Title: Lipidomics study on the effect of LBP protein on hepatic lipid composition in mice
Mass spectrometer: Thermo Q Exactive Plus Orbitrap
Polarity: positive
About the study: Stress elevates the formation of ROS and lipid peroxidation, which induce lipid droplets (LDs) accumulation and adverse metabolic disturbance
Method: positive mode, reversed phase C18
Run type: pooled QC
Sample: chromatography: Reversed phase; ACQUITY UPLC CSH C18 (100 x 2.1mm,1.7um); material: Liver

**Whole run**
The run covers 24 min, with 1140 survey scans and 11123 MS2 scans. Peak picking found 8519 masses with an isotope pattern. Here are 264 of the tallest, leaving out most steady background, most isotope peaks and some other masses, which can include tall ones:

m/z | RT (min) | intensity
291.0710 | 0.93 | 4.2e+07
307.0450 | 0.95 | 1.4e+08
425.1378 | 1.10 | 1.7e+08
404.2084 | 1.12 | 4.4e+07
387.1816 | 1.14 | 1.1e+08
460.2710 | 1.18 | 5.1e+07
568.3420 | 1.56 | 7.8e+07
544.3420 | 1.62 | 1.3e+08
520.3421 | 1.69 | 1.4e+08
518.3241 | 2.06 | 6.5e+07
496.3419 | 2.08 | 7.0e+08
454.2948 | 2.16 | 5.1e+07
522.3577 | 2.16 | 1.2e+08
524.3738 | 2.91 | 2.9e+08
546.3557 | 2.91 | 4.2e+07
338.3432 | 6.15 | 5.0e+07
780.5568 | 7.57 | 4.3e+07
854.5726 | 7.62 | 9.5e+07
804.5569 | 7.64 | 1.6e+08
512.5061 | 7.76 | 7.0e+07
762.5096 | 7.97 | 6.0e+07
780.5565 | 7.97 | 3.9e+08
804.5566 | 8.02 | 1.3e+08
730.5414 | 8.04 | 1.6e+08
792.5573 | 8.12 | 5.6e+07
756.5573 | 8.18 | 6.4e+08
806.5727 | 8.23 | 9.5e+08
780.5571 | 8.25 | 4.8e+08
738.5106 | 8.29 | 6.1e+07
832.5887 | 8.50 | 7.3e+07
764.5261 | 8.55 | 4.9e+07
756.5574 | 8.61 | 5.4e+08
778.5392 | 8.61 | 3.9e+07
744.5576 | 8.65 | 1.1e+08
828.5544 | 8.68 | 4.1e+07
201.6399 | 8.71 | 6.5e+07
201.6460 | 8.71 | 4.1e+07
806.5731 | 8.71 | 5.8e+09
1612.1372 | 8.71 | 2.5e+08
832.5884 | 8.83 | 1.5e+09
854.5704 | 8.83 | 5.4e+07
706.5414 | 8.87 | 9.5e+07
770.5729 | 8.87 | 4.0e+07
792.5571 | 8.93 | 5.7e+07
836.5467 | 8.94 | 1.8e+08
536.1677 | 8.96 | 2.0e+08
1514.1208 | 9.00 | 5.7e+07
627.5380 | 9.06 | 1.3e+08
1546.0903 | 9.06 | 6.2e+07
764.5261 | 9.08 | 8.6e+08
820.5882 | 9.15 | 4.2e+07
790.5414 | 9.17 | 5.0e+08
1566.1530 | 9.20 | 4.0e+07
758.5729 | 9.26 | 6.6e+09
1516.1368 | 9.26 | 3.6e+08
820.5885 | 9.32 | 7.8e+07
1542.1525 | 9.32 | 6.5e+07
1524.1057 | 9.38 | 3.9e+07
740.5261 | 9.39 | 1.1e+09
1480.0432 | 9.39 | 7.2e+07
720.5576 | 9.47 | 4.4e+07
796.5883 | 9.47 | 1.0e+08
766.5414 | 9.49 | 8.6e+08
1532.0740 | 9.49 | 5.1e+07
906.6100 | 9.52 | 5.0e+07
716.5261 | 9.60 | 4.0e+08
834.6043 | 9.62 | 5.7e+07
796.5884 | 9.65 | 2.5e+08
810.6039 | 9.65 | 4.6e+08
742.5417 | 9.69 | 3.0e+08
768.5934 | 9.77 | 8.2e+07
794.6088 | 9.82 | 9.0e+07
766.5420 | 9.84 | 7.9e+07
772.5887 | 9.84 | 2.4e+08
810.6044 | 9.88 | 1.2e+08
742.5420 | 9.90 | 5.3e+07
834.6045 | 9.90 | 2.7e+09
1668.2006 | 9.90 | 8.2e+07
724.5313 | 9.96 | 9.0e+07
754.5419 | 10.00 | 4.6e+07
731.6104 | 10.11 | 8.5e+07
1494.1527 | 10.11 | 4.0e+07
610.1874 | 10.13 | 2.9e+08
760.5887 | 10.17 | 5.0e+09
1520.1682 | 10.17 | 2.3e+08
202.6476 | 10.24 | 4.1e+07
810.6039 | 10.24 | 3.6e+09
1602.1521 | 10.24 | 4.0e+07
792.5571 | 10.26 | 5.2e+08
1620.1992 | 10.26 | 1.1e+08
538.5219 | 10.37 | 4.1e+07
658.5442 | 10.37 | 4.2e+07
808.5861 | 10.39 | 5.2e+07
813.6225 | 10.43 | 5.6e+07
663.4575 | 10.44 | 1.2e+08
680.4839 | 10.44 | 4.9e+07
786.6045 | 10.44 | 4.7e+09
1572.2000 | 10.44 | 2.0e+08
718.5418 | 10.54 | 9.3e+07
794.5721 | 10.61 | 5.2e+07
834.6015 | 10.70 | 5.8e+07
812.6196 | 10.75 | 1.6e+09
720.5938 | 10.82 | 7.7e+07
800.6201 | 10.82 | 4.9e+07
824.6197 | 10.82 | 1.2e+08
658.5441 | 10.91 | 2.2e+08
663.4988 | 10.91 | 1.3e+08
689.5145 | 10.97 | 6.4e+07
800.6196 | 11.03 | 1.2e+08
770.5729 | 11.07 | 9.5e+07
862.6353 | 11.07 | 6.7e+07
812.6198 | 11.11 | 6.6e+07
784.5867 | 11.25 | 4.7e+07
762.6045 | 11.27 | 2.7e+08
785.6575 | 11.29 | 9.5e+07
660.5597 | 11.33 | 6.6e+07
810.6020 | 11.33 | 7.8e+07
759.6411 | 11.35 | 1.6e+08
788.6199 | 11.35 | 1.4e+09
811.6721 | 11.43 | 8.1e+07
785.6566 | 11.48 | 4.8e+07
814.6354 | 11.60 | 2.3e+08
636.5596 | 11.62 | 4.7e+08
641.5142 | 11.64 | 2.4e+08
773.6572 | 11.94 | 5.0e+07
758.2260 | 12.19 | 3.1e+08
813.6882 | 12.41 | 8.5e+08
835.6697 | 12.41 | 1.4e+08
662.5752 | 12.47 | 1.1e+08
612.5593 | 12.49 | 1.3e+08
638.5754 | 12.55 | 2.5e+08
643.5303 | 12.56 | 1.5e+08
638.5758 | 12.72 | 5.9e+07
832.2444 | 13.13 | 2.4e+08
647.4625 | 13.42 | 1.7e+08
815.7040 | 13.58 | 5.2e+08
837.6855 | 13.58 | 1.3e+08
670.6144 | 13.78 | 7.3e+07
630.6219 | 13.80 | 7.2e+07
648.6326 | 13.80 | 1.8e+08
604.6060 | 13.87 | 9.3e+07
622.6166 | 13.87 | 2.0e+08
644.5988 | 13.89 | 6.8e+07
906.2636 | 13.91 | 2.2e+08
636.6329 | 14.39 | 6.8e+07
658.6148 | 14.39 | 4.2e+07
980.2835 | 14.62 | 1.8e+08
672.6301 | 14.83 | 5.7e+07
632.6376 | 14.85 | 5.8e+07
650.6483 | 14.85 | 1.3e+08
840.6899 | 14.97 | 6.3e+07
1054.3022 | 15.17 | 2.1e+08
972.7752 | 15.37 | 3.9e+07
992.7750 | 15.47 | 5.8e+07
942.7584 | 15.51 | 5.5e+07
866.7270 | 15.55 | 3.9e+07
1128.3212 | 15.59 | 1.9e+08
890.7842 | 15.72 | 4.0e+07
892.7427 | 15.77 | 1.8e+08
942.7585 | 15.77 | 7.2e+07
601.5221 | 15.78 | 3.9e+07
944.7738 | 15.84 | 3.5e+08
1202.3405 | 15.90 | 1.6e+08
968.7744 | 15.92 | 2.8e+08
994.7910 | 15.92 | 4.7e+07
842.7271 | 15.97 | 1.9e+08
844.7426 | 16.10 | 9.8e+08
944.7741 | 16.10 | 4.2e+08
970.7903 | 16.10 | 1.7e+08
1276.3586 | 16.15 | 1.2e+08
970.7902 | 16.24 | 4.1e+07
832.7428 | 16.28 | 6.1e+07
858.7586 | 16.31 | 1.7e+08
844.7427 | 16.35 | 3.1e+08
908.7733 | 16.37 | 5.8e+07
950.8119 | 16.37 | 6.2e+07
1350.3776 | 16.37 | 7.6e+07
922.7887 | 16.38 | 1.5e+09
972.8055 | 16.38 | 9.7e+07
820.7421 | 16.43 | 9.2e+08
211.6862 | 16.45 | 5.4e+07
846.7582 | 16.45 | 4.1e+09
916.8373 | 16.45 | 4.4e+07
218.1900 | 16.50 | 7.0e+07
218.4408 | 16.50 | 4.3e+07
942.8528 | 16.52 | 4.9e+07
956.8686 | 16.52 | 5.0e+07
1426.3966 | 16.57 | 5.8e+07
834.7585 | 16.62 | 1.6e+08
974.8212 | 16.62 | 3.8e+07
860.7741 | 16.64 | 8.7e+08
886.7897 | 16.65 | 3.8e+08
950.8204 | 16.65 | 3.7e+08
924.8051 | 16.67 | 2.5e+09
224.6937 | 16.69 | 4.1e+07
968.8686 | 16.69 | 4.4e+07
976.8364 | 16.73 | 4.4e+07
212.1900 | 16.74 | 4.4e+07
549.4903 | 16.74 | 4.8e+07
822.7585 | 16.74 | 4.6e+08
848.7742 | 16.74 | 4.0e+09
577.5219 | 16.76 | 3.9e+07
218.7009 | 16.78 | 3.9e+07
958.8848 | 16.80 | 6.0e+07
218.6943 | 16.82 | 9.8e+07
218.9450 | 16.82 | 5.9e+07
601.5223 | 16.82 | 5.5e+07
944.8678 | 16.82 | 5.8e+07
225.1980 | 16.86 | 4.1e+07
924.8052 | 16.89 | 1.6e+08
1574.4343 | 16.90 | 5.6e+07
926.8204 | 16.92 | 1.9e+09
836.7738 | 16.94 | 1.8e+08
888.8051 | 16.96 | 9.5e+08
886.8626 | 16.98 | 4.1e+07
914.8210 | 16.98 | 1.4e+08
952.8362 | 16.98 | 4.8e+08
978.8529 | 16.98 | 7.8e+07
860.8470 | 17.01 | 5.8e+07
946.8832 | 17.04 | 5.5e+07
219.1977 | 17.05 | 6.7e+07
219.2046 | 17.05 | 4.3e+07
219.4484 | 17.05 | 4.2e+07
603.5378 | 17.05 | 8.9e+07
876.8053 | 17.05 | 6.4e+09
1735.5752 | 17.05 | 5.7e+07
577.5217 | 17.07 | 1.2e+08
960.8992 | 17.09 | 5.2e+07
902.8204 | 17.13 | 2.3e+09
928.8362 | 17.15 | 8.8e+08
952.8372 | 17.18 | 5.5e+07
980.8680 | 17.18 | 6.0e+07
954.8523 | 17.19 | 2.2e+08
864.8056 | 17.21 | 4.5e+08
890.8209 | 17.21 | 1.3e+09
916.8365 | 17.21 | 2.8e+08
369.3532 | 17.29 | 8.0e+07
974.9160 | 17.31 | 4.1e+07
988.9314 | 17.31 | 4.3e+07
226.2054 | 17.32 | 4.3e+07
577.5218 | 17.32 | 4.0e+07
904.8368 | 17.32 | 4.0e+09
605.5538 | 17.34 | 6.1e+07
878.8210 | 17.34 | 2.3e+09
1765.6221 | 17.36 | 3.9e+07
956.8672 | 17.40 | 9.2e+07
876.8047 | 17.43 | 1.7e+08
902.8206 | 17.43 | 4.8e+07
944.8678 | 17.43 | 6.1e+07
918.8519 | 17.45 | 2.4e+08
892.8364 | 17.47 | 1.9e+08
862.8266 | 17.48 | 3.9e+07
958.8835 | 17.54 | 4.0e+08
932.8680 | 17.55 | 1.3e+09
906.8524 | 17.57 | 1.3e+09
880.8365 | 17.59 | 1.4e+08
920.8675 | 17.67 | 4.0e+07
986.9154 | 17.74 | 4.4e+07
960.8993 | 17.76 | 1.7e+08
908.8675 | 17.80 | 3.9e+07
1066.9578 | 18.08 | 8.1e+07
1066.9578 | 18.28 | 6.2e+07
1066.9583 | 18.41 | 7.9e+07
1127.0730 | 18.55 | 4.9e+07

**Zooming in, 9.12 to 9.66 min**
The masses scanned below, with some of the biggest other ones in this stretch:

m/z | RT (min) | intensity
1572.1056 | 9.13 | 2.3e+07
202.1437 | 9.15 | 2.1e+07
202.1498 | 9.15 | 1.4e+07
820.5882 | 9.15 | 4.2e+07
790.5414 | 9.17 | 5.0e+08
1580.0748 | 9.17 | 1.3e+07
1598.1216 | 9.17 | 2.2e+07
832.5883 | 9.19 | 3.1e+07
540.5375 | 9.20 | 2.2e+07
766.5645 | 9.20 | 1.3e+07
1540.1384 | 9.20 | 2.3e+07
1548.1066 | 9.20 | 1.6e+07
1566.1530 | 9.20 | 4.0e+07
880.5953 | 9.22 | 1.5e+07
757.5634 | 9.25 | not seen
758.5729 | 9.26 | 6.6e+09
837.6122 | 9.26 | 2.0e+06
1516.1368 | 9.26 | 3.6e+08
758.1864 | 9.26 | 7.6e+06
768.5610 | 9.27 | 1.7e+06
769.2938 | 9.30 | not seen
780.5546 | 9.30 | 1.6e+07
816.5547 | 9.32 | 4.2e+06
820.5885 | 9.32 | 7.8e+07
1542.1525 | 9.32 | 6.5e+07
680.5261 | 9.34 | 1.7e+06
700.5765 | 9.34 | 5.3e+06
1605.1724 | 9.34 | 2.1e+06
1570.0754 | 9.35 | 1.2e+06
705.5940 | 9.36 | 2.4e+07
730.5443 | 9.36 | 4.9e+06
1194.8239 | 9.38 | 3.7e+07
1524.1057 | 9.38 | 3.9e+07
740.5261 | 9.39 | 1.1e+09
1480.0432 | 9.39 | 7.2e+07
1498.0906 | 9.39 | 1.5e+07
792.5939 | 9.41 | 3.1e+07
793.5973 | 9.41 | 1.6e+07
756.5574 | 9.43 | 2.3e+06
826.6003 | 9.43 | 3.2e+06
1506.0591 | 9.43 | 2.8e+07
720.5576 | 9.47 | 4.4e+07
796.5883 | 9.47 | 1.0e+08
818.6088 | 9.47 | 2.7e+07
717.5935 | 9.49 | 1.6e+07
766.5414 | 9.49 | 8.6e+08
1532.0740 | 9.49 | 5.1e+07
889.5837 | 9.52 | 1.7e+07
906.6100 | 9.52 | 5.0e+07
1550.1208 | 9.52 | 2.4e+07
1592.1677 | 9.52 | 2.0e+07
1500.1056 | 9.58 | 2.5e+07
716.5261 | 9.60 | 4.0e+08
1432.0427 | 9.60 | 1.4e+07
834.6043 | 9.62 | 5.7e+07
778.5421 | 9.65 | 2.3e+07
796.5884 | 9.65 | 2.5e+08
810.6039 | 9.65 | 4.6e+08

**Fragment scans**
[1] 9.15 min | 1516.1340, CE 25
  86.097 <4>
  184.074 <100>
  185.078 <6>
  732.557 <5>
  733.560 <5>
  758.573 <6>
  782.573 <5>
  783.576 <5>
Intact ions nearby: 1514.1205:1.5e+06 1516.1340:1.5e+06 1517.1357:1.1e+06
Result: Likely the lipid PC 34:2 (C42H80NO8P, [2M+H]+). Another ion of the same compound would help confirm this.
Annotated peaks:
- 184.074 = C5H15NO4P+

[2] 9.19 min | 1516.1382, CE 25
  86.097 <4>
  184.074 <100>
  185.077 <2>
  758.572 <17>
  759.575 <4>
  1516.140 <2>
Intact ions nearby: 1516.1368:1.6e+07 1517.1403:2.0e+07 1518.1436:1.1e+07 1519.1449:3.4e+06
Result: Lipid PC 34:2 (C42H80NO8P, [2M+H]+); chains and positions are not fixed. Another ion of the same compound would help confirm this.
Annotated peaks:
- 1516.140 = C84H161N2O16P2+ (precursor)
- 86.097 = C5H12N+

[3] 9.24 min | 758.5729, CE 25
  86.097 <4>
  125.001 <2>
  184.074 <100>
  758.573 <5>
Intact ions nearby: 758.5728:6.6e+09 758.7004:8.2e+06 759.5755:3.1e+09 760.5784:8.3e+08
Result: Elutes with scan 1, and the two masses fit one molecule, C42H80NO8P, as [2M+H]+ there and [M+H]+ here. Lipid PC 34:2 (C42H80NO8P, [M+H]+); chains and positions are not fixed.
Annotated peaks:
- 758.573 = C42H81NO8P+ (precursor)
- 184.074 = C5H15NO4P+

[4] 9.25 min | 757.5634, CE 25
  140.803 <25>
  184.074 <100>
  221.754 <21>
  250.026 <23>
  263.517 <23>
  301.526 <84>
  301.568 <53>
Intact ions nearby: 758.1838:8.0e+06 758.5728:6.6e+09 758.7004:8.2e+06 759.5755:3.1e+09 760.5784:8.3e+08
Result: Tentative composition C42H79NO8P+. What was isolated is the M+1 isotope of that ion.

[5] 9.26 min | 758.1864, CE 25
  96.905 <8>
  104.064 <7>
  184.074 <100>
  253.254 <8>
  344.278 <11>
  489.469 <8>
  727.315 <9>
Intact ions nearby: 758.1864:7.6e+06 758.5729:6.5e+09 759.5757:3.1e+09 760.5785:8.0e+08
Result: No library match. Formula candidates: C28H42NO19P2+ 0.17. The spectrum may be mixed.

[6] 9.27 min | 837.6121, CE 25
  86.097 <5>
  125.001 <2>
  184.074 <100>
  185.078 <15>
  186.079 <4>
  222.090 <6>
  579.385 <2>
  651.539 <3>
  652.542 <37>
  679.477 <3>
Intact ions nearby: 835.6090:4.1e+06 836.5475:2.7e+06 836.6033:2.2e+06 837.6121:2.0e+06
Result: Tentative composition C47H86N2O8P+. Another ion of the same compound would help confirm this.
Annotated peaks:
- 184.074 = C5H15NO4P+
- 86.097 = C5H12N+

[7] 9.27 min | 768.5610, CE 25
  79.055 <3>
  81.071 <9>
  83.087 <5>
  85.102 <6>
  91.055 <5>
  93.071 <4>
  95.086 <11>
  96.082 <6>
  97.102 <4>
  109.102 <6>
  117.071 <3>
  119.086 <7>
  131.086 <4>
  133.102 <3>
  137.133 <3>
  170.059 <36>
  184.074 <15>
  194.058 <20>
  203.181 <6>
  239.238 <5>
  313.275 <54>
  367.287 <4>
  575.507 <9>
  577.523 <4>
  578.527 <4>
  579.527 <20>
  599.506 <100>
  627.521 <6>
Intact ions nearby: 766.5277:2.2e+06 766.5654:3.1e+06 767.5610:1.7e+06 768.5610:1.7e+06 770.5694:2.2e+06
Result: Ion C43H79NO8P+, likely [M+H]+ of C43H78NO8P; structure open. Class: Glycerophospholipids.
Possible structures for C43H78NO8P [M+H]+ (probability):
- CCCCCC=CCC=CCC=CCC=CCCCC(=O)OCC(COP(=O)(O)OCCN(C)C)OC(=O)CCCCCCCCCCCCCCC 0.23
- CCCCCC=CCC=CCC=CCC=CCCCC(=O)OC(COC(=O)CCCCCCCCCCCCCCC)COP(=O)(O)OCCN(C)C 0.21
- CCCCCC=CCC=CCCCCCCCC(=O)OCC(COP(=O)(O)OCCN(C)C)OC(=O)CCCCCCCC=CCC=CCCCCC 0.03
- not listed 0.53
Annotated peaks:
- 599.506 = C39H67O4+
- 575.507 = C37H67O4+
- 367.287 = C22H39O4+
- 239.238 = C16H31O+
- 203.181 = C15H23+
- 194.058 = C6H13NO4P+
- 184.074 = C5H15NO4P+
- 170.059 = C4H13NO4P+
- 119.086 = C9H11+
- 109.102 = C8H13+
- 97.102 = C7H13+
- 96.082 = C6H10N+
- 95.086 = C7H11+
- 93.071 = C7H9+
- 91.055 = C7H7+
- 85.102 = C6H13+
- 83.087 = C6H11+
- 81.071 = C6H9+

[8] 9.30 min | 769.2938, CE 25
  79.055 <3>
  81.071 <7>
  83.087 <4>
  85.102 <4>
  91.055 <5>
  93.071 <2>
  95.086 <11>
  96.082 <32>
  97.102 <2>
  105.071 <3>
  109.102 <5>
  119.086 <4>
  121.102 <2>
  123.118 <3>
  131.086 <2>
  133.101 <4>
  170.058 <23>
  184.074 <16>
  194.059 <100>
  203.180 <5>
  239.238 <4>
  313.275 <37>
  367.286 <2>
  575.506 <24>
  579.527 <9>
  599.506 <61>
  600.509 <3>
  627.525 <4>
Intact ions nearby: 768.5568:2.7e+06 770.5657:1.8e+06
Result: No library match. No formula scored well. By mass alone: 96.082 C6H10N+, 95.086 C7H11+, 81.071 C6H9+.

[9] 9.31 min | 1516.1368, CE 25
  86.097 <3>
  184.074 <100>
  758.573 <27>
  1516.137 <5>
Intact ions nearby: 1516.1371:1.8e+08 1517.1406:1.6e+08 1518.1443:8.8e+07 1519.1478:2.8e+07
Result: Lipid PC 34:2 (C42H80NO8P, [2M+H]+); chains and positions are not fixed. Another ion of the same compound would help confirm this.
Annotated peaks:
- 1516.137 = C84H161N2O16P2+ (precursor)
- 184.074 = C5H15NO4P+

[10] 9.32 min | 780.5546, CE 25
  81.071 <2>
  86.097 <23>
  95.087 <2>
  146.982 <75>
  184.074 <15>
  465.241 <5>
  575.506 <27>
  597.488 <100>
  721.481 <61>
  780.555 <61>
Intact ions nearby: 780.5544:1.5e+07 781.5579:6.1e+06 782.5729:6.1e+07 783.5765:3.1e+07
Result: Ion C42H80NNaO8P+, likely [M+Na]+ of C42H80NO8P; structure open. Class: Glycerophospholipids.
Annotated peaks:
- 780.555 = C42H80NNaO8P+ (precursor)
- 575.506 = C35H68NaO4+
- 465.241 = C23H39NaO6P+
- 146.982 = C2H5NaO4P+
- 86.097 = C5H12N+

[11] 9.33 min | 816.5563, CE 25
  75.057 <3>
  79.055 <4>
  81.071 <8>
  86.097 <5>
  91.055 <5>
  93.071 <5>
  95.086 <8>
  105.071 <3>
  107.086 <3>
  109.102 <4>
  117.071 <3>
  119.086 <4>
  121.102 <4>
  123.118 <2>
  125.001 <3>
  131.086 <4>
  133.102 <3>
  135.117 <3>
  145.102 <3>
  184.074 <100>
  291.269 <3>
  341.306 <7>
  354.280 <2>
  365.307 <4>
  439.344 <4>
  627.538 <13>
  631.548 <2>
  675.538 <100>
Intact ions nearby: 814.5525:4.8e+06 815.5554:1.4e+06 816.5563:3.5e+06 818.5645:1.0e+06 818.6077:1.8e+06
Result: Ion formula C47H79NO8P+; adduct and structure open.
Annotated peaks:
- 627.538 = C41H71O4+
- 365.307 = C23H41O3+
- 184.074 = C5H15NO4P+
- 131.086 = C10H11+
- 119.086 = C9H11+
- 109.102 = C8H13+
- 95.086 = C7H11+
- 93.071 = C7H9+
- 91.055 = C7H7+
- 86.097 = C5H12N+
- 81.071 = C6H9+
- 79.055 = C6H7+

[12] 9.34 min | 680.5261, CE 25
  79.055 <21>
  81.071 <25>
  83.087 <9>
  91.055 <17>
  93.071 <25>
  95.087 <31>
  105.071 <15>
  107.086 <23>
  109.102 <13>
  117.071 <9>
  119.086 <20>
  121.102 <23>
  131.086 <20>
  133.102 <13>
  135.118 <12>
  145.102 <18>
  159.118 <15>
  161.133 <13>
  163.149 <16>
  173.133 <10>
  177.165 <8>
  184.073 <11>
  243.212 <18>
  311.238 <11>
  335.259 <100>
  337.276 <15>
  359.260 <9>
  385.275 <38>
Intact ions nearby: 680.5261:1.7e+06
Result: Ion formula C43H70NO5+; adduct and structure open.
Annotated peaks:
- 359.260 = C23H35O3+
- 337.276 = C21H37O3+
- 243.212 = C18H27+
- 177.165 = C13H21+
- 173.133 = C13H17+
- 163.149 = C12H19+
- 161.133 = C12H17+
- 159.118 = C12H15+
- 145.102 = C11H13+
- 135.118 = C10H15+
- 133.102 = C10H13+
- 131.086 = C10H11+
- 121.102 = C9H13+
- 119.086 = C9H11+
- 117.071 = C9H9+
- 109.102 = C8H13+
- 107.086 = C8H11+
- 105.071 = C8H9+
- 95.087 = C7H11+
- 93.071 = C7H9+
- 91.055 = C7H7+
- 83.087 = C6H11+
- 81.071 = C6H9+
- 79.055 = C6H7+

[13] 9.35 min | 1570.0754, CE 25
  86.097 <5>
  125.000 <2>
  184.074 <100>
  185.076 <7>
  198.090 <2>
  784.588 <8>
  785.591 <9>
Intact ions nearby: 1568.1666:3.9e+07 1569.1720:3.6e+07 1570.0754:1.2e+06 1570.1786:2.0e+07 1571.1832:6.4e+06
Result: A weak lead: PE O-40:8, C45H76NO7P, [2M+Na]+. Another ion of the same compound would help confirm this. The spectrum may be mixed.
Annotated peaks:
- 86.097 = C5H12N+

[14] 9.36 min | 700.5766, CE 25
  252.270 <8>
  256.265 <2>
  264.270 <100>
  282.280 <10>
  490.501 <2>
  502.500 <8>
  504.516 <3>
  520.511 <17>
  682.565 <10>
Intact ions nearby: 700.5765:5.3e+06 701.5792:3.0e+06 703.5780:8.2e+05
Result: The fragments point to hexosylceramide: HexCer 18:1;O2/16:0, C40H77NO8, [M+H]+.
Annotated peaks:
- 520.511 = C34H66NO2+
- 252.270 = C17H34N+

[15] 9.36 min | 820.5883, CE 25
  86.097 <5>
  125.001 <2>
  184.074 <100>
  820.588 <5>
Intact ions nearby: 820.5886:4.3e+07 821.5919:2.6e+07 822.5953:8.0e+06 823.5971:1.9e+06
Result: Ion C47H83NO8P+, likely [M+H]+ of C47H82NO8P; structure open.
Annotated peaks:
- 820.588 = C47H83NO8P+ (precursor)
- 184.074 = C5H15NO4P+
- 86.097 = C5H12N+

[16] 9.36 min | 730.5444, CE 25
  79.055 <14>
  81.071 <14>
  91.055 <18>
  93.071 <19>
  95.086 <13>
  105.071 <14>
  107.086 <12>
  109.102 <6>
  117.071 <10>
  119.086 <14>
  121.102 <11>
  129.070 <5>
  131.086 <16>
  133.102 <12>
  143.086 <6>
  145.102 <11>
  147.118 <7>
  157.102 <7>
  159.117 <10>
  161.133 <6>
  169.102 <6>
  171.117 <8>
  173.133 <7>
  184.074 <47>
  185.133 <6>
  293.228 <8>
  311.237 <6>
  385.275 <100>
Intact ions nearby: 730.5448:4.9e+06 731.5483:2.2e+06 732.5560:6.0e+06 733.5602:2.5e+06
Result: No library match. No formula scored well. By mass alone: 173.133 C13H17+, 169.102 C13H13+, 161.133 C12H17+, 157.102 C12H13+, 147.118 C11H15+, 145.102 C11H13+, 133.102 C10H13+, 131.086 C10H11+, 129.070 C10H9+, 121.102 C9H13+, 119.086 C9H11+, 117.071 C9H9+, 109.102 C8H13+, 107.086 C8H11+, 105.071 C8H9+, 95.086 C7H11+, 93.071 C7H9+, 91.055 C7H7+, 81.071 C6H9+, 79.055 C6H7+.

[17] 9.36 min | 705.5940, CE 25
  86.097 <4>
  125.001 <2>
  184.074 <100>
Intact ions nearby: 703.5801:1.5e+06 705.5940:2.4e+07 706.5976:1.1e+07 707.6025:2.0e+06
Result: Ion formula C39H82N2O6P+; adduct and structure open. Class: Sphingolipids.
Annotated peaks:
- 184.074 = C5H15NO4P+

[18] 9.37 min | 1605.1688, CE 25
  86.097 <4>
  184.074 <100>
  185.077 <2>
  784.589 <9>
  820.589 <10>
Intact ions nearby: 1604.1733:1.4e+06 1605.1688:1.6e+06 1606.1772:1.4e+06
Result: Tentative composition C90H164N3O16P2+.
Annotated peaks:
- 86.097 = C5H12N+

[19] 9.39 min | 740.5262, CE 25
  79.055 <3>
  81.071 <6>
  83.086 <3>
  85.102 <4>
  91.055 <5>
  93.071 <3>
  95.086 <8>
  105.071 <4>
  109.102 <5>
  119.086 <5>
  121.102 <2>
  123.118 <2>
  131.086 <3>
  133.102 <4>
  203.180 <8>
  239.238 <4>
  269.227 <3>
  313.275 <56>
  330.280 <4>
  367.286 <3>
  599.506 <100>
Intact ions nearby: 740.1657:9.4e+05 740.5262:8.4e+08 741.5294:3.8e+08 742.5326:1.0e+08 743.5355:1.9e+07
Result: PE 36:4, C41H74NO8P, [M+H]+; phosphatidylethanolamine by its class-specific fragments.
Annotated peaks:
- 599.506 = C39H67O4+
- 239.238 = C16H31O+
- 203.180 = C15H23+
- 119.086 = C9H11+
- 109.102 = C8H13+
- 95.086 = C7H11+
- 91.055 = C7H7+
- 85.102 = C6H13+
- 81.071 = C6H9+

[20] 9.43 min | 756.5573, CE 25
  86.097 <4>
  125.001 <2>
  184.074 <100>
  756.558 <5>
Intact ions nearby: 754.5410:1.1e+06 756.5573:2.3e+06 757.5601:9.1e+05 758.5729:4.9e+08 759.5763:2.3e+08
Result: Ion C42H79NO8P+, likely [M+H]+ of C42H78NO8P; structure open.
Annotated peaks:
- 756.558 = C42H79NO8P+ (precursor)
- 184.074 = C5H15NO4P+

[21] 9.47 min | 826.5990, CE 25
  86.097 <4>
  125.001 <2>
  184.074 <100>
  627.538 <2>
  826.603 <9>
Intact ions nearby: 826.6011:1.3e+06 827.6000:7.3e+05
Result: Likely the lipid PC 38:4;O (C46H84NO9P, [M+H]+).
Annotated peaks:
- 826.603 = C46H85NO9P+ (precursor)
- 184.074 = C5H15NO4P+

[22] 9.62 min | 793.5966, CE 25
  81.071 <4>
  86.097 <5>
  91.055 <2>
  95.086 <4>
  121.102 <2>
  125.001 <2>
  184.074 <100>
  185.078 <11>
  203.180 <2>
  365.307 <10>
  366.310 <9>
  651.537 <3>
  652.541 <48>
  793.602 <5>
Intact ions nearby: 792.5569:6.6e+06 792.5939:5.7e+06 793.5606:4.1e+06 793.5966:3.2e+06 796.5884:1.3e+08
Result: Likely the lipid PC O-38:6 (C46H82NO7P, [M+H]+). What was isolated is the M+1 isotope of that ion. The spectrum may be mixed.

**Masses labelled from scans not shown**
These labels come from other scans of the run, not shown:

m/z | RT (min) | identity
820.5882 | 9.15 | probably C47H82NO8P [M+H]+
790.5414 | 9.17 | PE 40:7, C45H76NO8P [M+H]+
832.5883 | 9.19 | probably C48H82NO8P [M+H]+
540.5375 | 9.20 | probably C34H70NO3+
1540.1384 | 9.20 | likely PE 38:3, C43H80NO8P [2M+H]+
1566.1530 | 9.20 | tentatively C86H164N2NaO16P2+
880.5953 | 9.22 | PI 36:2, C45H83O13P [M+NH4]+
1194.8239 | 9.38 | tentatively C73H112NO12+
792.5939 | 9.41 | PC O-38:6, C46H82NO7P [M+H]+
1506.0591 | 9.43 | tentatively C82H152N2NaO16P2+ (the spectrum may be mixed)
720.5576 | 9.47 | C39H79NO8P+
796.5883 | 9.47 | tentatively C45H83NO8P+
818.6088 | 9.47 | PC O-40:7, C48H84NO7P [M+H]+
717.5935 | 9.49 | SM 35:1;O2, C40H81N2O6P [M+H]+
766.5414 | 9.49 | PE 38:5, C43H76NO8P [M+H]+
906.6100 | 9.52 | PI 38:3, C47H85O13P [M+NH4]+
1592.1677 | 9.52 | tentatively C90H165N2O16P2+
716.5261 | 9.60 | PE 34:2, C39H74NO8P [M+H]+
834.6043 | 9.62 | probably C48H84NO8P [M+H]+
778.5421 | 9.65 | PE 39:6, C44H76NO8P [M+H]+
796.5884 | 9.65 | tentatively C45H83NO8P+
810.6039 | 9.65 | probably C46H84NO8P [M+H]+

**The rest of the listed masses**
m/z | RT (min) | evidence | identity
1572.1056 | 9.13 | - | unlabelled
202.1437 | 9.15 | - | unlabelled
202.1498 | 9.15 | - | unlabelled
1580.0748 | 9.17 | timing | probably [2M+H]+ of the molecule that gives 790.5414 (PE 40:7)
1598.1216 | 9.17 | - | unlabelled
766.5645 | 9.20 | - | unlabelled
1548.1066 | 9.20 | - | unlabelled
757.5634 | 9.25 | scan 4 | perhaps an isotope peak of C42H79NO8P+ (not in the survey scan, so doubtful)
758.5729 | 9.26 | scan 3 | PC 34:2, C42H80NO8P [M+H]+
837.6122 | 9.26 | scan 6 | tentatively C47H86N2O8P+
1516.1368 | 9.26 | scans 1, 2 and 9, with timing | probably [2M+H]+ of the molecule that gives 758.5729 (PC 34:2)
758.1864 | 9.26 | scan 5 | unlabelled
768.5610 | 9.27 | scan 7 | probably C43H78NO8P [M+H]+
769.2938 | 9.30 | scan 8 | unlabelled
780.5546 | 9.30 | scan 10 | probably C42H80NO8P [M+Na]+
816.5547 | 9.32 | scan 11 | C47H79NO8P+
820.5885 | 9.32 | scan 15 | probably C47H82NO8P [M+H]+
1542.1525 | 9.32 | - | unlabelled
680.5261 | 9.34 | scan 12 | C43H70NO5+
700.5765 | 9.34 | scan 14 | HexCer 18:1;O2/16:0, C40H77NO8 [M+H]+
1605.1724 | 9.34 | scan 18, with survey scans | probably an isotope peak of 1604.1681, and not the ion that its scan alone suggests
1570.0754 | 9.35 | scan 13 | tentatively PE O-40:8, C45H76NO7P [2M+Na]+ (the spectrum may be mixed)
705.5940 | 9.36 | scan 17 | C39H82N2O6P+
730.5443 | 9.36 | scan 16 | unlabelled
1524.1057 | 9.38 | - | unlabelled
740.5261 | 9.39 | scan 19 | PE 36:4, C41H74NO8P [M+H]+
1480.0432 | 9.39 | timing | probably [2M+H]+ of the molecule that gives 740.5261 (PE 36:4)
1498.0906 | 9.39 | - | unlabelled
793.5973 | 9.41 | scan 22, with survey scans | probably an isotope peak of 792.5939
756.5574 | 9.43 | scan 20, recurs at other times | probably C42H78NO8P [M+H]+ (perhaps background, or a peak's tail)
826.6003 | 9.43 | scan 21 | likely PC 38:4;O, C46H84NO9P [M+H]+
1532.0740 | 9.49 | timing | probably [2M+H]+ of the molecule that gives 766.5414 (PE 38:5)
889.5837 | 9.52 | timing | probably [M+H]+ of the molecule that gives 906.6100 (PI 38:3)
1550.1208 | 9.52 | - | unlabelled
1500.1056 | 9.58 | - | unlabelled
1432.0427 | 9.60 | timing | probably [2M+H]+ of the molecule that gives 716.5261 (PE 34:2)

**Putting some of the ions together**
- At 9.17 min, 2 masses probably come from one molecule, PE 40:7 (C45H76NO8P): 790.5414 [M+H]+ and 1580.0748 [2M+H]+.
- At 9.26 min, 2 masses probably come from one molecule, PC 34:2 (C42H80NO8P): 758.5729 [M+H]+ and 1516.1368 [2M+H]+.
- At 9.39 min, 2 masses probably come from one molecule, PE 36:4 (C41H74NO8P): 740.5261 [M+H]+ and 1480.0432 [2M+H]+.
- At 9.49 min, 2 masses probably come from one molecule, PE 38:5 (C43H76NO8P): 766.5414 [M+H]+ and 1532.0740 [2M+H]+.
- At 9.52 min, 2 masses probably come from one molecule, PI 38:3 (C47H85O13P): 906.6100 [M+NH4]+ and 889.5837 [M+H]+.
- At 9.60 min, 2 masses probably come from one molecule, PE 34:2 (C39H74NO8P): 716.5261 [M+H]+ and 1432.0427 [2M+H]+.